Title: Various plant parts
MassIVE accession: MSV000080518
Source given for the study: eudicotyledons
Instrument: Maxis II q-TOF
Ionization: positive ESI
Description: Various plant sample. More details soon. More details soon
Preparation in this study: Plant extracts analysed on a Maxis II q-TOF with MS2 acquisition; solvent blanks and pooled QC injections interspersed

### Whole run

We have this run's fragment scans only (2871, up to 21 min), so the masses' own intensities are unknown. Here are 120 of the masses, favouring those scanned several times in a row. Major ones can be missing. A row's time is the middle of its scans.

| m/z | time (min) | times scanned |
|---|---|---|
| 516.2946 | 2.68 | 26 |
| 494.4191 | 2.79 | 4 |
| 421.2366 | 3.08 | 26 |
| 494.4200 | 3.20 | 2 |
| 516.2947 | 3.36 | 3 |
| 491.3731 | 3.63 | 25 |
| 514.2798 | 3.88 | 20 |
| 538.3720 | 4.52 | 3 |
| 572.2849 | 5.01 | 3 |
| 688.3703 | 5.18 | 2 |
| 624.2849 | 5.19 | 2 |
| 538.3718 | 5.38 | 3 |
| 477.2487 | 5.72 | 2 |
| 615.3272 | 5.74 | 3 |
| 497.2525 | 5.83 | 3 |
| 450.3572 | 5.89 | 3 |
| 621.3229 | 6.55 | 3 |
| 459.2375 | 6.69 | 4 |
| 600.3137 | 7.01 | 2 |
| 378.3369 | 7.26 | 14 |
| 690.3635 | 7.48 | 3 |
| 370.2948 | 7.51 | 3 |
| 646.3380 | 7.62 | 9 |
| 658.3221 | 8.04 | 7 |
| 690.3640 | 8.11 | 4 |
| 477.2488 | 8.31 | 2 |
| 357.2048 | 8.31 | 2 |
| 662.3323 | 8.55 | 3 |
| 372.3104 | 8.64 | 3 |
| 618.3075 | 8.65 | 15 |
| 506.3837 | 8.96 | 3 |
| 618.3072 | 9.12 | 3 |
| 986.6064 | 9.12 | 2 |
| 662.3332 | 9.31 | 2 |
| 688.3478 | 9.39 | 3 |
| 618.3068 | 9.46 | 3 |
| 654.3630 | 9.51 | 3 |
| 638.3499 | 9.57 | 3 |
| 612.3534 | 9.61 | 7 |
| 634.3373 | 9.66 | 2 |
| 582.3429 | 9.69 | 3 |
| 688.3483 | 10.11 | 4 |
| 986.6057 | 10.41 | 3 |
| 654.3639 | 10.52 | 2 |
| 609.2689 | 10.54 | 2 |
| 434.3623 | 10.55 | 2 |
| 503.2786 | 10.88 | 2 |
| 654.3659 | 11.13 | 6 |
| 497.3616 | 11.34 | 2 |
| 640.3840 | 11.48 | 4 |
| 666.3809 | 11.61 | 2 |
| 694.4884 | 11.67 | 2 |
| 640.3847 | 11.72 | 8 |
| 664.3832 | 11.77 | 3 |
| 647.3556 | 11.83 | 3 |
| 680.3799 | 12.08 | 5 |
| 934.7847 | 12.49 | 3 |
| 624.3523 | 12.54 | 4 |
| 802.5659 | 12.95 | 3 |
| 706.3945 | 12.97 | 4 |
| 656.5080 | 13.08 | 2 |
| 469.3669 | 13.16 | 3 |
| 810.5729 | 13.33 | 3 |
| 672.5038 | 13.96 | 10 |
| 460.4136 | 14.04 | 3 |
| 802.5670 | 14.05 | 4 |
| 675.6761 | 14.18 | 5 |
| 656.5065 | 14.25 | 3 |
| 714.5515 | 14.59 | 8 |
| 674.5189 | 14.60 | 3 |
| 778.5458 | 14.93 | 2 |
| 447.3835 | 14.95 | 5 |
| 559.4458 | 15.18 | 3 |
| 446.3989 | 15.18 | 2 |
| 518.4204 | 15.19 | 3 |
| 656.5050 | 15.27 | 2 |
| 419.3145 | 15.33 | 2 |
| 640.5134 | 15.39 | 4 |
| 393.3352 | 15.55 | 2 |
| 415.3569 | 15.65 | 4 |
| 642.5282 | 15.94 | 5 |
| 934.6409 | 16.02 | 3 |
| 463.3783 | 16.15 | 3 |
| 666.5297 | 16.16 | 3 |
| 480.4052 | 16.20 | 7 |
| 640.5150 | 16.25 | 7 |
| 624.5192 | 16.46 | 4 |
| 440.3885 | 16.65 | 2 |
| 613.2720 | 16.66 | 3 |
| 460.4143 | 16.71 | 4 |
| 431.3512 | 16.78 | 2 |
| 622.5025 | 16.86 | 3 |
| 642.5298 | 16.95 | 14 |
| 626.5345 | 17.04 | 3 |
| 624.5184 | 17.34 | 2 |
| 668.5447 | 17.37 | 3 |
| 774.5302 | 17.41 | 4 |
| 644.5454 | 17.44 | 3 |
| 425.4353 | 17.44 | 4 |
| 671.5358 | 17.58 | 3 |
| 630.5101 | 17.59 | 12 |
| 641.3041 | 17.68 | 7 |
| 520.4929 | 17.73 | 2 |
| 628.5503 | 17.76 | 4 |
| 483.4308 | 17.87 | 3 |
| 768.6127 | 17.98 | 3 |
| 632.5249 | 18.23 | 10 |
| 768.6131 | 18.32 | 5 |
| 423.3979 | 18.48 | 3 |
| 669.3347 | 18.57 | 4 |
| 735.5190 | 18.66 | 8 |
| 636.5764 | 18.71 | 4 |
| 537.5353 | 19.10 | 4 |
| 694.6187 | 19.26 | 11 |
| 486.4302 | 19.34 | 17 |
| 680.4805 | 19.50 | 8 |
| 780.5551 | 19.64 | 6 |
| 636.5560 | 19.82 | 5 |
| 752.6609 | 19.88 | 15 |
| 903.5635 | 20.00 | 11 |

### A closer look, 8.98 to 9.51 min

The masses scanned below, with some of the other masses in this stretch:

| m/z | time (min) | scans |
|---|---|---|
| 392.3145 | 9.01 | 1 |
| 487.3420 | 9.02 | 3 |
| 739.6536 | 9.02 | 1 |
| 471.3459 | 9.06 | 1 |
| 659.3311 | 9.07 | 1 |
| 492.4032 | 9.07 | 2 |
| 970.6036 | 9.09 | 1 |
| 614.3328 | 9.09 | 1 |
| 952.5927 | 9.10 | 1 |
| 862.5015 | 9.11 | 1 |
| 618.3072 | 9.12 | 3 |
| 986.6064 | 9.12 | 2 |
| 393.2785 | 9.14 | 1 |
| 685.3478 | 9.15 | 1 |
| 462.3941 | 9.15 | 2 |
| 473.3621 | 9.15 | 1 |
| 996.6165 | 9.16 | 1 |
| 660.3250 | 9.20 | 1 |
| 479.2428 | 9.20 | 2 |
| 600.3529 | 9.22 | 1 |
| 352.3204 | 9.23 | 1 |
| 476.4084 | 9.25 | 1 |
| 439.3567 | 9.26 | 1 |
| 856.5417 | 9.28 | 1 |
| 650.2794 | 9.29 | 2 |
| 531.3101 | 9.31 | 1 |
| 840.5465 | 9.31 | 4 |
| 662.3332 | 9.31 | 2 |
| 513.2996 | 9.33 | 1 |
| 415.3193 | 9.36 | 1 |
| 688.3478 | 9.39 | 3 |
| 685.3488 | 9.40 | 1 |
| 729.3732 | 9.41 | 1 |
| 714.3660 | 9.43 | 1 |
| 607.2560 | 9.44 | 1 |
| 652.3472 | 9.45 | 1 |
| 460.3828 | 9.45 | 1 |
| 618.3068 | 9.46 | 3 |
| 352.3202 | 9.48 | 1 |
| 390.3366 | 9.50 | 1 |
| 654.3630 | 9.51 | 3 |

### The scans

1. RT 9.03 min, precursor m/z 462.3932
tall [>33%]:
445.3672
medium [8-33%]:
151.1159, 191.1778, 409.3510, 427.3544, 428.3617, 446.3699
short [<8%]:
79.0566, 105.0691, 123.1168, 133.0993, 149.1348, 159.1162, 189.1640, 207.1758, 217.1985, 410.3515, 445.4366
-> C29H52NO3+; most likely C29H48O3 as [M+NH4]+. No structure assigned. Estimated probability 0.88.
Peak assignments: 445.3672 C29H49O3+ (NH3 lost); 427.3544 C29H47O2+ (H2O + NH3 lost); 191.1778 C14H23+

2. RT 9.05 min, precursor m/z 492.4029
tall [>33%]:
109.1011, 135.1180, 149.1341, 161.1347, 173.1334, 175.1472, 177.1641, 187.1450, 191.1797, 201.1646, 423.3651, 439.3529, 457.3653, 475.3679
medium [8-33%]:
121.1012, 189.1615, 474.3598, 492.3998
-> Best ion formula, uncertain: C30H54NO4+. A better scan would help confirm this.

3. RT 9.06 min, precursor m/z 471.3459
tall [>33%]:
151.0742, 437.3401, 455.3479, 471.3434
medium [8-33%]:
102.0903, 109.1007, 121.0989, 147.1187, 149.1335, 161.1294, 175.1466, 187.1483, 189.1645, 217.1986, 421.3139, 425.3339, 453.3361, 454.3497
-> Ion formula C30H47O4+; adduct and structure open.

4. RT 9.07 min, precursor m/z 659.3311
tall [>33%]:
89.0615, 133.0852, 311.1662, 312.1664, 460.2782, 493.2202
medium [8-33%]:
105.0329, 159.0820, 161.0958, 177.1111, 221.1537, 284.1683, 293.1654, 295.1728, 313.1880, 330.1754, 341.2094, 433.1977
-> Ion formula C38H47N2O8+; adduct and structure open. Another ion of the same compound would help confirm this. Estimated probability 0.94.
Peak assignments: 493.2202 C29H33O7+; 341.2094 C22H29O3+; 330.1754 C15H26N2O6+•; 312.1664 C15H24N2O5+•; 311.1662 C23H21N+•; 295.1728 C13H27O7+; 293.1654 C19H21N2O+; 284.1683 C11H26NO7+; 221.1537 C14H21O2+; 161.0958 C11H13O+; 105.0329 C7H5O+

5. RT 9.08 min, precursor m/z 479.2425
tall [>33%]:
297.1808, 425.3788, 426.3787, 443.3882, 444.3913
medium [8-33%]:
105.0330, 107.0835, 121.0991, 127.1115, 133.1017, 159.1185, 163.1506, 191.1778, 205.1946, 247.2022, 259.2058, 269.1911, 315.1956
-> Best ion formula, uncertain: C29H35O6+. A better scan would help confirm this. Much of the strong signal is not assigned to this ion.

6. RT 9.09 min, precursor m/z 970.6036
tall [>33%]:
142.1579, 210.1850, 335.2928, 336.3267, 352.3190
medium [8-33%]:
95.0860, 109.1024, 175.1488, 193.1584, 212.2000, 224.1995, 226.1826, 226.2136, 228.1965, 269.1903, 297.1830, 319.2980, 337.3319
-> By mass alone: 142.1579 C9H20N+, 95.0860 C7H11+. No formula scored well. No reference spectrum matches.

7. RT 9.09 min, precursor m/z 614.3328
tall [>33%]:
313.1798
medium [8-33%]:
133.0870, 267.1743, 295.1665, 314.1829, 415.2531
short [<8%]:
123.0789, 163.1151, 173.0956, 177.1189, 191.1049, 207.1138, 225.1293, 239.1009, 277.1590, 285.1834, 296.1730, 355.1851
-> C34H48NO9+; most likely C34H44O9 as [M+NH4]+. No structure assigned. Estimated probability 0.86.
Peak assignments: 313.1798 C20H25O3+; 295.1665 C20H23O2+; 277.1590 C20H21O+; 267.1743 C19H23O+; 191.1049 C12H15O2+; 173.0956 C12H13O+

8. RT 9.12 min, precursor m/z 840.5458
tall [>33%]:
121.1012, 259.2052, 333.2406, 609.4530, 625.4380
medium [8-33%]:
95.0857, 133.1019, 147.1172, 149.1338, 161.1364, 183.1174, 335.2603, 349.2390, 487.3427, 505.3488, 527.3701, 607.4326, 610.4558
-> By mass alone: 147.1172 C11H15+, 95.0857 C7H11+. No formula scored well. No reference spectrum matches.

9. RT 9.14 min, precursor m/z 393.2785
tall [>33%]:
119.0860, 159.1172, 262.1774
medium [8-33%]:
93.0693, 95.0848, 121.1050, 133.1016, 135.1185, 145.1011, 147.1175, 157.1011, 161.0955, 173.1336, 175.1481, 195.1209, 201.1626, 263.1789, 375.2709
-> Ion formula C27H37O2+; adduct and structure open.

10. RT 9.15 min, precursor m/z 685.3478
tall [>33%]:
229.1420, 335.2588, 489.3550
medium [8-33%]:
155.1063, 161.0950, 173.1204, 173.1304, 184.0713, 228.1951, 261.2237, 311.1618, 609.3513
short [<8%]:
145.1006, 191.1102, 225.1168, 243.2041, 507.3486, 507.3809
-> Best ion formula, uncertain: C40H49N2O8+. Another ion of the same compound would help confirm this. Estimated probability 0.77.
Peak assignments: 311.1618 C20H23O3+; 229.1420 C12H21O4+; 228.1951 C13H26NO2+; 173.1204 C12H15N+•; 161.0950 C11H13O+; 155.1063 C9H15O2+; 145.1006 C11H13+

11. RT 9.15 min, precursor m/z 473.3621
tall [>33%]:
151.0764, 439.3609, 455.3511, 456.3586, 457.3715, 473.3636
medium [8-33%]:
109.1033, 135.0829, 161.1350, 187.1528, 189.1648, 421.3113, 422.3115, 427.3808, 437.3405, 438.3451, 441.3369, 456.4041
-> Ion formula C30H49O4+; adduct and structure open.

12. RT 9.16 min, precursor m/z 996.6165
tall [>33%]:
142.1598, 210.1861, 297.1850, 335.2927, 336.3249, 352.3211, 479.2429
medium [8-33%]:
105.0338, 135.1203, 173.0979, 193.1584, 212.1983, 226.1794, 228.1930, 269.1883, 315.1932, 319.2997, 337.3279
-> No formula scored well. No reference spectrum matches.

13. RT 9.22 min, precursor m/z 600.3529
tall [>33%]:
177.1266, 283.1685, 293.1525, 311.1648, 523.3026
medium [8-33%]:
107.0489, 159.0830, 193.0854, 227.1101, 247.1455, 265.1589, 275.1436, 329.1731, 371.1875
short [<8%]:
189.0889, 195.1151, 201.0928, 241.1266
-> Ranked ion formulas (unconfirmed): C29H55NNaO8S+, score 0.14. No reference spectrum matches.

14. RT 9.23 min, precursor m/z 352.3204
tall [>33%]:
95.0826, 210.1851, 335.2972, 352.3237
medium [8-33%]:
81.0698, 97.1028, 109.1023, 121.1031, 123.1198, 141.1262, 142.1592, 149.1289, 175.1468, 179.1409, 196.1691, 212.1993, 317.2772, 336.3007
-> Best ion formula, uncertain: C22H42NO2+.

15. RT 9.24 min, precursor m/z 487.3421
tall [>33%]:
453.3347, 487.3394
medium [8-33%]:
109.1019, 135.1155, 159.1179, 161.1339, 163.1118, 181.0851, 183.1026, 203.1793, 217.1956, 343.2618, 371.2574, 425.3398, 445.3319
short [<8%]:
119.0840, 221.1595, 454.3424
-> Best ion formula, uncertain: C30H47O5+. Estimated probability 0.85.
Peak assignments: 487.3394 precursor; 445.3319 C28H45O4+ (C2H2O lost); 425.3398 C29H45O2+ (CH2O3 lost); 371.2574 C24H35O3+; 343.2618 C23H35O2+; 217.1956 C16H25+; 203.1793 C15H23+; 181.0851 C10H13O3+; 163.1118 C11H15O+; 135.1155 C10H15+

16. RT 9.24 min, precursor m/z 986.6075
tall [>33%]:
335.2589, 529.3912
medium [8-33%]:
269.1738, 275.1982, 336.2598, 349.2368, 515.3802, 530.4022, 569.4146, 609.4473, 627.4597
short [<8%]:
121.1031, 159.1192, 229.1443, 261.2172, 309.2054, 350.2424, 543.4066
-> Best ion formula, uncertain: C51H88NO17+. Estimated probability 0.64.
Peak assignments: 627.4597 C39H63O6+; 609.4473 C39H61O5+; 569.4146 C36H57O5+; 349.2368 C21H33O4+; 309.2054 C18H29O4+; 275.1982 C18H27O2+; 269.1738 C15H25O4+

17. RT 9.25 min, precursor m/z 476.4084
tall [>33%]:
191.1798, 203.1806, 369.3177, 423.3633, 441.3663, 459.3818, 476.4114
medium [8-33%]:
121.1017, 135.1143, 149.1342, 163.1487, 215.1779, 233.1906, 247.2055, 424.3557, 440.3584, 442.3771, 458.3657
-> C30H54NO3+; most likely C30H50O3 as [M+NH4]+. No structure assigned. Estimated probability 0.89.
Peak assignments: 476.4114 precursor; 459.3818 C30H51O3+ (NH3 lost); 442.3771 C30H50O2+•; 424.3557 C29H46NO+; 423.3633 C30H47O+ (2 H2O + NH3 lost); 247.2055 C17H27O+; 233.1906 C16H25O+; 215.1779 C16H23+; 191.1798 C14H23+

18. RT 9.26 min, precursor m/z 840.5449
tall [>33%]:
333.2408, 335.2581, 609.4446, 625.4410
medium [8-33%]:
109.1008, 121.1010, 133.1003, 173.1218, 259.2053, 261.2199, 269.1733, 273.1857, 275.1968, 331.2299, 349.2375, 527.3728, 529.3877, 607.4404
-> Best ion formula, uncertain: C45H78NO13+. Estimated probability 0.57.
Peak assignments: 607.4404 C32H63O10+; 529.3877 C33H53O5+; 527.3728 C33H51O5+; 349.2375 C21H33O4+; 335.2581 C21H35O3+; 333.2408 C21H33O3+; 331.2299 C24H29N+•; 273.1857 C18H25O2+; 269.1733 C15H25O4+; 261.2199 C18H29O+; 259.2053 C18H27O+; 109.1008 C8H13+

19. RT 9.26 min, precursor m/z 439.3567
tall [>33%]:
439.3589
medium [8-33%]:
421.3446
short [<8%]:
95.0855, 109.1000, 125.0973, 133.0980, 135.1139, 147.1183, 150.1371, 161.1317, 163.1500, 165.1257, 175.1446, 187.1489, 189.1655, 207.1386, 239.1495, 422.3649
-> Ion formula C30H47O2+; adduct and structure open.

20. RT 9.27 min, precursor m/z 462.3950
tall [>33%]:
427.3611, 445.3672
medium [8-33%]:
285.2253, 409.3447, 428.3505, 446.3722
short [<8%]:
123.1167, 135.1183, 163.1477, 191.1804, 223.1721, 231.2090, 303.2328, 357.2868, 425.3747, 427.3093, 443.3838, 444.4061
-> Neutral losses: NH3 to 445.3672. By mass alone: 163.1477 C12H19+. Ranked ion formulas (unconfirmed): C26H56NO3S+, score 0.09. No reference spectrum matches.

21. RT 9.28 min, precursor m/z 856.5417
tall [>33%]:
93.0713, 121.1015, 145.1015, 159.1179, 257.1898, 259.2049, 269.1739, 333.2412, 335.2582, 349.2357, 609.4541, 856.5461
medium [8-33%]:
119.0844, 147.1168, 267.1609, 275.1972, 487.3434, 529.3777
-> By mass alone: 147.1168 C11H15+, 145.1015 C11H13+, 119.0844 C9H11+. No formula scored well. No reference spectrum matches.

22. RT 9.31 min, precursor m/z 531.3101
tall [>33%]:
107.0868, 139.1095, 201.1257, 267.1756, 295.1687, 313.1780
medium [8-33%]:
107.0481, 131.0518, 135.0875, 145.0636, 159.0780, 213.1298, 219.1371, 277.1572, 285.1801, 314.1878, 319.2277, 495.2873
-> Neutral losses: 2 H2O to 495.2873. No formula scored well. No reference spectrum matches.

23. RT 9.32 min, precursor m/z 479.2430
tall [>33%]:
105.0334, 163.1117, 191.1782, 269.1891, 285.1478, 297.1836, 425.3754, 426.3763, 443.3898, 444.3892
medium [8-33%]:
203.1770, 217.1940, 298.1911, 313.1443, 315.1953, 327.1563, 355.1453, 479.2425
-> Best ion formula, uncertain: C29H35O6+. Estimated probability 0.56.
Peak assignments: 479.2425 precursor; 327.1563 C20H23O4+; 315.1953 C20H27O3+; 313.1443 C19H21O4+; 298.1911 C20H26O2+•; 297.1836 C20H25O2+; 285.1478 C18H21O3+; 269.1891 C19H25O+; 217.1940 C16H25+; 191.1782 C14H23+; 163.1117 C11H15O+; 105.0334 C7H5O+
Possible structures for C29H34O6 [M+H]+ (probability): CC(=O)OC1C(C)=CC23C(=O)C(C=C(C)C(OC(=O)c4ccccc4)C12O)C1C(CC3C)C1(C)C (38%); not listed (62%)

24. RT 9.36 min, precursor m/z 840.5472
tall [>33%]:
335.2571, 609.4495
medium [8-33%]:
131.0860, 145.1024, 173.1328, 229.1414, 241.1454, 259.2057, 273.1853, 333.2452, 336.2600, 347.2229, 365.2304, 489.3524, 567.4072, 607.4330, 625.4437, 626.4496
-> By mass alone: 173.1328 C13H17+, 131.0860 C10H11+. No formula scored well. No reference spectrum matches.

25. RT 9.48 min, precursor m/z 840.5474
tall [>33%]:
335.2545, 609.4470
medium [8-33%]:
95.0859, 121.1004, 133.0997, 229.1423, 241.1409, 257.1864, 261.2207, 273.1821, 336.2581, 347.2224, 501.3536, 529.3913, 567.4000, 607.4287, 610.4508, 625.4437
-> By mass alone: 95.0859 C7H11+. No formula scored well. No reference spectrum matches.

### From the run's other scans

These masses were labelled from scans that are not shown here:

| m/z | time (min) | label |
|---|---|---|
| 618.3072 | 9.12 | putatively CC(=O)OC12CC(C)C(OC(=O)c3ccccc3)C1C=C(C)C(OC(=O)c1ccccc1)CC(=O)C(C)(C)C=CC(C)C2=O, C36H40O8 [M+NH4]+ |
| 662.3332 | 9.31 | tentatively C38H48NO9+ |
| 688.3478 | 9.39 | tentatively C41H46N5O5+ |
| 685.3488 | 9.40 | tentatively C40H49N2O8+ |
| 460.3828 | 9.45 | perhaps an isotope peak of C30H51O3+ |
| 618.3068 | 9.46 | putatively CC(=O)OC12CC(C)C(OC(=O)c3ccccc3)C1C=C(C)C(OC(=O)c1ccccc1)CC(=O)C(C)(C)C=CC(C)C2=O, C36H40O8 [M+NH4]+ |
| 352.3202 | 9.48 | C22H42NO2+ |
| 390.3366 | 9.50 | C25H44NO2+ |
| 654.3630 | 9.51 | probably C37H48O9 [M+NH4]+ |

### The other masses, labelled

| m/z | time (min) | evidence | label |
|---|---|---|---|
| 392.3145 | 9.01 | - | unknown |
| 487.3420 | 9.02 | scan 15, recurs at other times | tentatively C30H47O5+ (perhaps background, or a peak's tail) |
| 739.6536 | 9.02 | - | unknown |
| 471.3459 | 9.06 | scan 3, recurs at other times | probably C30H47O4+ (perhaps background, or a peak's tail) |
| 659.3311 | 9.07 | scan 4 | probably C38H47N2O8+ |
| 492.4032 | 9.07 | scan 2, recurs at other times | tentatively C30H54NO4+ (perhaps background, or a peak's tail) |
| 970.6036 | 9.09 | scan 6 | unknown |
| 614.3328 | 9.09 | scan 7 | probably C34H44O9 [M+NH4]+ |
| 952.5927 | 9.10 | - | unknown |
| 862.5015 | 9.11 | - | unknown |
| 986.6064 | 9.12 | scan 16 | tentatively C51H88NO17+ |
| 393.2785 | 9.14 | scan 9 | probably C27H37O2+ |
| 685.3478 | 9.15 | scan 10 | tentatively C40H49N2O8+ |
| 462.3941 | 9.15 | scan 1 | probably C29H48O3 [M+NH4]+ |
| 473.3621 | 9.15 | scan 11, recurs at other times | probably C30H49O4+ (perhaps background, or a peak's tail) |
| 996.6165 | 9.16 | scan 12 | unknown |
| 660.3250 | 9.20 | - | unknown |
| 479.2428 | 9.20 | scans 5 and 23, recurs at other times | tentatively C29H35O6+ (the spectrum may be mixed) (perhaps background, or a peak's tail) |
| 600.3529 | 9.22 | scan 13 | unknown |
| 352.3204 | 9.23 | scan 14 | tentatively C22H42NO2+ |
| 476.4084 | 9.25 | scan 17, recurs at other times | probably C30H50O3 [M+NH4]+ (perhaps background, or a peak's tail) |
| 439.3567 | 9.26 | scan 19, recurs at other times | probably C30H47O2+ (perhaps background, or a peak's tail) |
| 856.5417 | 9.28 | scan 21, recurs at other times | unknown (perhaps background, or a peak's tail) |
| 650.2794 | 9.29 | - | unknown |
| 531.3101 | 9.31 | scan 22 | unknown |
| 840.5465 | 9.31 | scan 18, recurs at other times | tentatively C45H78NO13+ (perhaps background, or a peak's tail) |
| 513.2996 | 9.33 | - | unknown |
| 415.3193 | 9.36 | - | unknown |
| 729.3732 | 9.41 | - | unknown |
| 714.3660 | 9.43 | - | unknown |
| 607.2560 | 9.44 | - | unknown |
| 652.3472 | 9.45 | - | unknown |